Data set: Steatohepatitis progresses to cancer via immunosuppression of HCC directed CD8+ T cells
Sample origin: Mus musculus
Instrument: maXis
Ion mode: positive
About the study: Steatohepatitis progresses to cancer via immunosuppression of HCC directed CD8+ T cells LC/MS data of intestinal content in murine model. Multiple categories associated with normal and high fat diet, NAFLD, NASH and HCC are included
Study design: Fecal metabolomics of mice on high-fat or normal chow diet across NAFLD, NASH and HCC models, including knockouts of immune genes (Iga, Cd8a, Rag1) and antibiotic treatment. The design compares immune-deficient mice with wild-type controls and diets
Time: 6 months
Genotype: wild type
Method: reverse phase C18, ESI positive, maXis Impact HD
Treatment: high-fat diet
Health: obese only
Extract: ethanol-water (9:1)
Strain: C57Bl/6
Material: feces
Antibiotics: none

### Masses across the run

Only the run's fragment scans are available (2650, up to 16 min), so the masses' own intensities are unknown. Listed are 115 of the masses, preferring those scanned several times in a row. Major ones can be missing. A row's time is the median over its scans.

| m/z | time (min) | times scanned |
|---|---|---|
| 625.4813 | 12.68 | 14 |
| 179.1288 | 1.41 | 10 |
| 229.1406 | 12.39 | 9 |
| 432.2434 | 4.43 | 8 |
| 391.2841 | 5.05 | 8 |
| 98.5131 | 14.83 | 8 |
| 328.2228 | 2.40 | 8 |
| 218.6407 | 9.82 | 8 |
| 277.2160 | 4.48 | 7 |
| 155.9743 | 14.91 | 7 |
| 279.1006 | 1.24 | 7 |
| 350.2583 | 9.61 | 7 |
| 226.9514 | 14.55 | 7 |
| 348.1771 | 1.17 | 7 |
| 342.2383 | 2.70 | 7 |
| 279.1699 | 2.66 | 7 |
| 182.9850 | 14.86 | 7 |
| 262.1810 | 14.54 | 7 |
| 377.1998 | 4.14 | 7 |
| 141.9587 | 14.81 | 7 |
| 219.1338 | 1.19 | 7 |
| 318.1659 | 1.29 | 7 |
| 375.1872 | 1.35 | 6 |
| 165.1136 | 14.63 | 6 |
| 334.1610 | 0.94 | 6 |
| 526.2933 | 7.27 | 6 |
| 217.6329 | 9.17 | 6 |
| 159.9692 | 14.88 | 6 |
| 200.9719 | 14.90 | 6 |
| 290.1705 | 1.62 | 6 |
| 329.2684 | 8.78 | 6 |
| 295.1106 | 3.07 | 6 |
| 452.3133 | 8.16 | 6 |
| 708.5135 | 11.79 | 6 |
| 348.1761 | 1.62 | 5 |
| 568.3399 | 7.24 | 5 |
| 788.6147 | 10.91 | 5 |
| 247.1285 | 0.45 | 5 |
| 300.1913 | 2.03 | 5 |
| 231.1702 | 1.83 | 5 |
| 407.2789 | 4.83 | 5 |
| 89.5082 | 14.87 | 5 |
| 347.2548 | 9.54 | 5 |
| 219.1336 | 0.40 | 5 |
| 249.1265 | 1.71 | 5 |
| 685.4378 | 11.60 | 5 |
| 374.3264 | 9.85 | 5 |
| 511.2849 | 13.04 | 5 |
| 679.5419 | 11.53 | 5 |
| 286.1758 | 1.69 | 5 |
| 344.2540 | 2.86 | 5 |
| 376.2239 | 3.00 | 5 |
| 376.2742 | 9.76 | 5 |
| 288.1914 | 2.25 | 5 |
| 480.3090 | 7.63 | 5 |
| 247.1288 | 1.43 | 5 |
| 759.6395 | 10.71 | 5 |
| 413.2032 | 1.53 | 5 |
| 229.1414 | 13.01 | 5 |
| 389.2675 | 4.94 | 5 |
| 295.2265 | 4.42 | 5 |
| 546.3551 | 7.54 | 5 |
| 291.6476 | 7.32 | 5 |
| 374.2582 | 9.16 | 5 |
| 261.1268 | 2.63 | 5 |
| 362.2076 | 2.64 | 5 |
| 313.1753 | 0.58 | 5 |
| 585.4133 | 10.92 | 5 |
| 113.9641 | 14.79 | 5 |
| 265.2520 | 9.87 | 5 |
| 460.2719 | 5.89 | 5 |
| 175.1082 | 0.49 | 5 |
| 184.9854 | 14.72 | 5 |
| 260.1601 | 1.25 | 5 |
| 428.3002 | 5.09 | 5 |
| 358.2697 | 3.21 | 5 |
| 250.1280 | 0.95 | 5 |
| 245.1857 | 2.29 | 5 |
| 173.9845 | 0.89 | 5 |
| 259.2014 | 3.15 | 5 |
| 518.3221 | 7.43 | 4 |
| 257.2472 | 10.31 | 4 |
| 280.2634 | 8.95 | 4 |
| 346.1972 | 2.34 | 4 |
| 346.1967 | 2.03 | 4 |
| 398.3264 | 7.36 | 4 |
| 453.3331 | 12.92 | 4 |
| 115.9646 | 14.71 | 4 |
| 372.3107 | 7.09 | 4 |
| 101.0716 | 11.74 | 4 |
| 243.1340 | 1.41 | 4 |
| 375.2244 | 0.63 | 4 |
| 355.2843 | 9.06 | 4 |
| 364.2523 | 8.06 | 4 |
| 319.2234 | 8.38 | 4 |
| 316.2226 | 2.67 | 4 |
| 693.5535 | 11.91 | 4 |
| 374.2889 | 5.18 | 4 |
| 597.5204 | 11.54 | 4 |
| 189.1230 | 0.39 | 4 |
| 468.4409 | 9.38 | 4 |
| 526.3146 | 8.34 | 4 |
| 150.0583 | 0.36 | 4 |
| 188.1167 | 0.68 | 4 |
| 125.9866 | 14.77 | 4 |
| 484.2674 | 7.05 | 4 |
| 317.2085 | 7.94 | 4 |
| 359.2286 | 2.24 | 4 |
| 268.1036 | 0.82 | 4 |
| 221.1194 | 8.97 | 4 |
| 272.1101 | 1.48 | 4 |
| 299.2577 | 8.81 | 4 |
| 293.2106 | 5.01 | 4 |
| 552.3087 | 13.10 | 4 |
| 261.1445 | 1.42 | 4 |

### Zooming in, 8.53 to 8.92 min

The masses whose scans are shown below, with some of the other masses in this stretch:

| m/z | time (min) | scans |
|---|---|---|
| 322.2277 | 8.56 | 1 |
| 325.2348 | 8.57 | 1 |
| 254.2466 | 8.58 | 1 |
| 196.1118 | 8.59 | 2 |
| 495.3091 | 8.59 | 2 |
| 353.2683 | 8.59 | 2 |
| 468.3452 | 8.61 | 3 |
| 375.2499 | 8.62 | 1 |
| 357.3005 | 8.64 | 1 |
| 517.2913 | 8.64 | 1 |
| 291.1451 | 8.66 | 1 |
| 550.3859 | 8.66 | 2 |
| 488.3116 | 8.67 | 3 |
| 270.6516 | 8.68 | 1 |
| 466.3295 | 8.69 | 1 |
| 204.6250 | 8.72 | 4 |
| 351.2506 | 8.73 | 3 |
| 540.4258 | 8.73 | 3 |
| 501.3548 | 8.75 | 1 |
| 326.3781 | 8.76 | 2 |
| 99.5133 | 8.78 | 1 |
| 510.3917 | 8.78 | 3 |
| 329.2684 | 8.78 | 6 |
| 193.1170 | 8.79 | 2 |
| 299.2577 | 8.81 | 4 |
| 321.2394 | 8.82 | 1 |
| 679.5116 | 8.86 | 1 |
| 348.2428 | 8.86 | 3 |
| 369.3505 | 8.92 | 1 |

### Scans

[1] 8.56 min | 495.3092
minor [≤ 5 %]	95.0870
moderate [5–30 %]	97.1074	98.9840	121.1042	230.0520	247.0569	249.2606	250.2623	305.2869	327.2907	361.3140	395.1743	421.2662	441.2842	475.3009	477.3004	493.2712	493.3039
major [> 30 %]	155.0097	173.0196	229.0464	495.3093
Tentative composition C24H48O8P+. This scan alone may not settle the call.
Fragment ions: 98.9840 H4O4P+; 155.0097 C3H8O5P+; 229.0464 C6H14O7P+; 247.0569 C6H16O8P+; 327.2907 C20H39O3+; 477.3004 C24H46O7P+ (loss of H2O)

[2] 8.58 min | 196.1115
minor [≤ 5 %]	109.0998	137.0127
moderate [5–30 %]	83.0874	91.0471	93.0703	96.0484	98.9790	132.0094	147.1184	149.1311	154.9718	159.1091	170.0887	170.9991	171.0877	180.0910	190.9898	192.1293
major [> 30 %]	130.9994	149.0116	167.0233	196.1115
Fragments with one fitting formula: 93.0703 C7H9+.

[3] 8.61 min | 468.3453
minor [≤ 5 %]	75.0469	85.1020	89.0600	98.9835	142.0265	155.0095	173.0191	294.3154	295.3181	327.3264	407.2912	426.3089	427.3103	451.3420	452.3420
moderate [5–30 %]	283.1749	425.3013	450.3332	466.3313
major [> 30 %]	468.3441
Tentatively the lipid LPE O-18:0 (C23H50NO6P, [M+H]+).
Fragment ions: 142.0265 C2H9NO4P+; 294.3154 C20H40N+; 327.3264 C21H43O2+; 407.2912 C21H44O5P+ (loss of C2H7NO); 425.3013 C21H46O6P+ (loss of C2H5N); 450.3332 C23H49NO5P+ (loss of H2O); 468.3441 C23H51NO6P+ (precursor)

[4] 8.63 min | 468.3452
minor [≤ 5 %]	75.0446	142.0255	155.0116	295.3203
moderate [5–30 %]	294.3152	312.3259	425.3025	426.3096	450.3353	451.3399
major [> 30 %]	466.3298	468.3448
Ion formula C23H51NO6P+; adduct and structure open.

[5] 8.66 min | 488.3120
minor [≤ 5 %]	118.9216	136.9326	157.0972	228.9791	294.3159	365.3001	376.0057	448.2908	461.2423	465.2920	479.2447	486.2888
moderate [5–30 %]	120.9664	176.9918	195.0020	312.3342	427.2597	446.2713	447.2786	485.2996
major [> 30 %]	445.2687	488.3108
Tentatively the lipid LPE O-18:1 (C23H48NO6P, [M+Na]+).
Fragment ions: 176.9918 C3H7NaO5P+; 294.3159 C20H40N+; 427.2597 C21H41NaO5P+ (loss of C2H7NO); 445.2687 C21H43NaO6P+ (loss of C2H5N); 488.3108 C23H48NNaO6P+ (precursor)

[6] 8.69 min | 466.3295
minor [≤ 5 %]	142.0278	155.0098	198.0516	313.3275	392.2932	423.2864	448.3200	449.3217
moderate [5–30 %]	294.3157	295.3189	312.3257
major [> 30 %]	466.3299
Comes out with scan 5, and the two masses fit one molecule, C23H48NO6P, as [M+Na]+ there and [M+H]+ here. So this ion is probably C23H49NO6P+.
Fragment ions: 155.0098 C3H8O5P+; 294.3157 C20H40N+; 312.3257 C20H42NO+; 392.2932 C20H43NO4P+ (loss of C3H6O2); 423.2864 C21H44O6P+ (loss of C2H5N); 448.3200 C23H47NO5P+ (loss of H2O); 466.3299 C23H49NO6P+ (precursor)
Possible structures for C23H48NO6P [M+H]+ (probability): CCCCCCCCC=CCCCCCCCCNCCOP(=O)(O)OCC(O)CO (in silico) (9%); not listed (91%)

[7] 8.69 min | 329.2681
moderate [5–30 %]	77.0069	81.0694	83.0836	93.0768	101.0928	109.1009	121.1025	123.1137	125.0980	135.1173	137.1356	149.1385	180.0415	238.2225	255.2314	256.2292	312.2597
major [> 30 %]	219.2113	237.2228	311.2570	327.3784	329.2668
Probably MG 16:1, C19H36O4, as [M+H]+.
Fragment ions: 81.0694 C6H9+; 109.1009 C8H13+; 135.1173 C10H15+; 219.2113 C16H27+; 237.2228 C16H29O+ (loss of C3H8O3); 255.2314 C16H31O2+ (loss of C3H6O2); 311.2570 C19H35O3+ (loss of H2O); 329.2668 C19H37O4+ (precursor)

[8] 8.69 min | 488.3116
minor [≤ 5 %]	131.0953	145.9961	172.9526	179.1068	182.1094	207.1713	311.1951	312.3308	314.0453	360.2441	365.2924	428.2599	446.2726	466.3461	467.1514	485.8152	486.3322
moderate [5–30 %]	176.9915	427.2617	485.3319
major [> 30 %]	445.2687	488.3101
Probably LPE O-18:1, C23H48NO6P, as [M+Na]+.
Fragment ions: 179.1068 C11H15O2+; 207.1713 C12H24NaO+; 445.2687 C21H43NaO6P+ (loss of C2H5N); 488.3101 C23H48NNaO6P+ (precursor)

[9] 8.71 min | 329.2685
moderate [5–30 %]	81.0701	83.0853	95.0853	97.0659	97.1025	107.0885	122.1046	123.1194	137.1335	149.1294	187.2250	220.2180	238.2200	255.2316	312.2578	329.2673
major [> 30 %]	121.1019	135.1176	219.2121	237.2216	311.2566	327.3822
Ion formula C19H37O4+; adduct and structure open. This scan alone may not settle the call.
Fragment ions: 81.0701 C6H9+; 83.0853 C6H11+; 95.0853 C7H11+; 97.0659 C6H9O+; 121.1019 C9H13+; 135.1176 C10H15+; 137.1335 C10H17+; 219.2121 C16H27+; 237.2216 C16H29O+ (loss of C3H8O3); 255.2316 C16H31O2+ (loss of C3H6O2); 329.2673 C19H37O4+ (precursor)

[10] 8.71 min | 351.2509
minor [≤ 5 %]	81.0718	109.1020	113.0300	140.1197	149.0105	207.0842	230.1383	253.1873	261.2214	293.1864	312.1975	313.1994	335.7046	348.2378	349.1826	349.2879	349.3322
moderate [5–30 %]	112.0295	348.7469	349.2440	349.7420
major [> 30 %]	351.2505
Appears at about the same time as scan 7, and together they fit one molecule, C19H36O4, as [M+H]+ there and [M+Na]+ here. Going by this scan only: Fragments with one fitting formula: 109.1020 C8H13+.

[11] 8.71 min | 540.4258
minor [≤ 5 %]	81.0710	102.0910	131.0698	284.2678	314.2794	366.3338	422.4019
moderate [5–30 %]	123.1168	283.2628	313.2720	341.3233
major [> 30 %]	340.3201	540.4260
Likely formula C31H57NO6 ([M+H]+, ion C31H58NO6+). Class: Fatty Acyls.
Fragment ions: 102.0910 C5H12NO+; 123.1168 C9H15+; 283.2628 C18H35O2+; 340.3201 C21H42NO2+; 422.4019 C27H52NO2+; 540.4260 C31H58NO6+ (precursor)
Possible structures for C31H57NO6 [M+H]+ (probability): CCCCCCCCCCCCCCCC(=O)OCCN1C(C)(C)CC(OC(=O)CCC(=O)O)CC1(C)C (in silico) (23%); not listed (77%)

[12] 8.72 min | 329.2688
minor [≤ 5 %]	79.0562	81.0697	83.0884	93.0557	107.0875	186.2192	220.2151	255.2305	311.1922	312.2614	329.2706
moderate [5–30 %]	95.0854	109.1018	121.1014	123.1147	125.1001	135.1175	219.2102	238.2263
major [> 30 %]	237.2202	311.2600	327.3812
Ion formula C19H37O4+; adduct and structure open. This scan alone may not settle the call. Much of the strong signal is not assigned to this ion.

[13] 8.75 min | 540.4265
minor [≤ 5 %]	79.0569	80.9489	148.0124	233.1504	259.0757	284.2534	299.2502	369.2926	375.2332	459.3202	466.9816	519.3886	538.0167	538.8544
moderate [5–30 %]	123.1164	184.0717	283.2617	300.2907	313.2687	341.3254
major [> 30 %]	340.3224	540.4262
Tentative composition C31H58NO6+.
Fragment ions: 123.1164 C9H15+; 300.2907 C18H38NO2+; 340.3224 C21H42NO2+; 540.4262 C31H58NO6+ (precursor)

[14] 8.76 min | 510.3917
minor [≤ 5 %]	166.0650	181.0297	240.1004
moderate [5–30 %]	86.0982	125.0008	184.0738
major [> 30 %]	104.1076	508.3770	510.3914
Ion formula C26H57NO6P+; adduct and structure open. Class: Glycerophospholipids.
Fragment ions: 104.1076 C5H14NO+; 125.0008 C2H6O4P+; 184.0738 C5H15NO4P+; 240.1004 C8H19NO5P+; 510.3914 C26H57NO6P+ (precursor)

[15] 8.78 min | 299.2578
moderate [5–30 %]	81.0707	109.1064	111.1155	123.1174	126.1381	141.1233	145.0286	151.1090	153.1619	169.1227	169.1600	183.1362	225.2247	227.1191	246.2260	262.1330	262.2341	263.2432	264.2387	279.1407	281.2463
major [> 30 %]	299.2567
Ion formula C18H35O3+; adduct and structure open.

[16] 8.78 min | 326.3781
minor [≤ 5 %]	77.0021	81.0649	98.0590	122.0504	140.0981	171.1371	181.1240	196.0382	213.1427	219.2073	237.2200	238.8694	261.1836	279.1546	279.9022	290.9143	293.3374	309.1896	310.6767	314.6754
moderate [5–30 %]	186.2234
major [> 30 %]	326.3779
Tentative composition C22H48N+.

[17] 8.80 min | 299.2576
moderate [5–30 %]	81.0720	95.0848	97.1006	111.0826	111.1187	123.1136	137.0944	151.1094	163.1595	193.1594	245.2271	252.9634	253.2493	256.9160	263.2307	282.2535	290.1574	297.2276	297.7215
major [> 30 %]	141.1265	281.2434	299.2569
Ion formula C18H35O3+; adduct and structure open.

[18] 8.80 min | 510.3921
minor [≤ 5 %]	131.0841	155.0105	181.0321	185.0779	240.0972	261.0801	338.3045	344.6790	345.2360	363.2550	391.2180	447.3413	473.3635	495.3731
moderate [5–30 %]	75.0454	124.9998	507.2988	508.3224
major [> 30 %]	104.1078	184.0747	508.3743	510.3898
Likely formula C26H56NO6P ([M+H]+, ion C26H57NO6P+).

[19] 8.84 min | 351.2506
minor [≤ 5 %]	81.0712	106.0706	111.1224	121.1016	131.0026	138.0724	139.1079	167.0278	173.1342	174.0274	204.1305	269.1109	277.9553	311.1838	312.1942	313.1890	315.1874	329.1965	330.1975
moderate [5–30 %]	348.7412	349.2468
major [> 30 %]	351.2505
Elutes with scan 7, and the two masses fit one molecule, C19H36O4, as [M+H]+ there and [M+Na]+ here. So this ion is probably C19H36NaO4+.

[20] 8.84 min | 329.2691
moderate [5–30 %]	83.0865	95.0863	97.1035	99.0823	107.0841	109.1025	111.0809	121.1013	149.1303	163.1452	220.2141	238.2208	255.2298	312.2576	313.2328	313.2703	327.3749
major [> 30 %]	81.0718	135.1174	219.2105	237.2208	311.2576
Ion formula C19H37O4+; adduct and structure open. This scan alone may not settle the call.
Fragment ions: 83.0865 C6H11+; 95.0863 C7H11+; 111.0809 C7H11O+; 121.1013 C9H13+; 135.1174 C10H15+; 219.2105 C16H27+; 237.2208 C16H29O+ (loss of C3H8O3); 311.2576 C19H35O3+ (loss of H2O)

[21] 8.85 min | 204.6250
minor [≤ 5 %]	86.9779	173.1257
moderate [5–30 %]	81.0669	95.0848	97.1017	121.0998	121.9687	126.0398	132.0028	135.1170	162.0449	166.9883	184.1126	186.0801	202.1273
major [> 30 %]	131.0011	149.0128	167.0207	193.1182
Unassigned.

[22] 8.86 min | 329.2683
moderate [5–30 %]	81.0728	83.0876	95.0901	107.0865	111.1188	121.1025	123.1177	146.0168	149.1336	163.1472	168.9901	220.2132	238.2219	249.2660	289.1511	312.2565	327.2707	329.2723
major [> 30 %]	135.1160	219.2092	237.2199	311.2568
Ion formula C19H37O4+; adduct and structure open. This scan alone may not settle the call.

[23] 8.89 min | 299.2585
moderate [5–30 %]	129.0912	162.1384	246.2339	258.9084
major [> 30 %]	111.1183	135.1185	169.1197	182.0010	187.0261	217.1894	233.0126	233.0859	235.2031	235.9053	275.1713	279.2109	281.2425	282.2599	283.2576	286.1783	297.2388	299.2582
Tentative composition C18H35O3+. Much of the strong signal is not assigned to this ion.

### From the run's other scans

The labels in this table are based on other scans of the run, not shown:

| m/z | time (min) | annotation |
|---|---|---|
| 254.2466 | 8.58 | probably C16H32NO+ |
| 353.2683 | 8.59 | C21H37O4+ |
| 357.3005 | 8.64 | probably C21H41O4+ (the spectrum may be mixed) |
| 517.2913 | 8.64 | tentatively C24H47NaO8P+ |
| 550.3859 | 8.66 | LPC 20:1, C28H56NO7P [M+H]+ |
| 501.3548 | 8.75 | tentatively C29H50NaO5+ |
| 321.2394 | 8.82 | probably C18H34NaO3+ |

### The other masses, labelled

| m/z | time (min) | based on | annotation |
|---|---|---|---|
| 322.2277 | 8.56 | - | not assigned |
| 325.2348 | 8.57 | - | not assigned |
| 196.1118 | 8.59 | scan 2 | not assigned |
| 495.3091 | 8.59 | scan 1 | tentatively C24H48O8P+ |
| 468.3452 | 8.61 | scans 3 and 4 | tentatively LPE O-18:0, C23H50NO6P [M+H]+ |
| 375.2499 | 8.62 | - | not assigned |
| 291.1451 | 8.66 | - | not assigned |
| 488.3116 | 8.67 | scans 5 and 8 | likely LPE O-18:1, C23H48NO6P [M+Na]+ |
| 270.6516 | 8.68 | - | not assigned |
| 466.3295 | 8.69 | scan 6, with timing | probably [M+H]+ of the molecule that gives 488.3116 (likely LPE O-18:1) |
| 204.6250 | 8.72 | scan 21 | not assigned |
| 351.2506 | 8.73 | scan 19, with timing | probably [M+Na]+ of the molecule that gives 329.2684 (likely MG 16:1) |
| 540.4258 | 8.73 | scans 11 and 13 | probably C31H57NO6 [M+H]+ |
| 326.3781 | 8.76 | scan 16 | tentatively C22H48N+ |
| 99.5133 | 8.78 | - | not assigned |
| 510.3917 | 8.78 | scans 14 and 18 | probably C26H56NO6P [M+H]+ |
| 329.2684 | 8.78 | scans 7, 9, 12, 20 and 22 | likely MG 16:1, C19H36O4 [M+H]+ |
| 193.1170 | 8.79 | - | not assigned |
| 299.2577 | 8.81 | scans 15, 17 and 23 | probably C18H35O3+ |
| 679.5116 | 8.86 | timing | probably [2M+Na]+ of the molecule that gives 329.2684 (likely MG 16:1) |
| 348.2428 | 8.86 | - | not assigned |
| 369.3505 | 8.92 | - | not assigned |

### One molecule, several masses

- At 8.67 min, 2 masses probably come from one molecule, likely LPE O-18:1 (C23H48NO6P): 488.3116 [M+Na]+ and 466.3295 [M+H]+.
- At 8.78 min, 3 masses probably come from one molecule, likely MG 16:1 (C19H36O4): 329.2684 [M+H]+, 351.2506 [M+Na]+ and 679.5116 [2M+Na]+.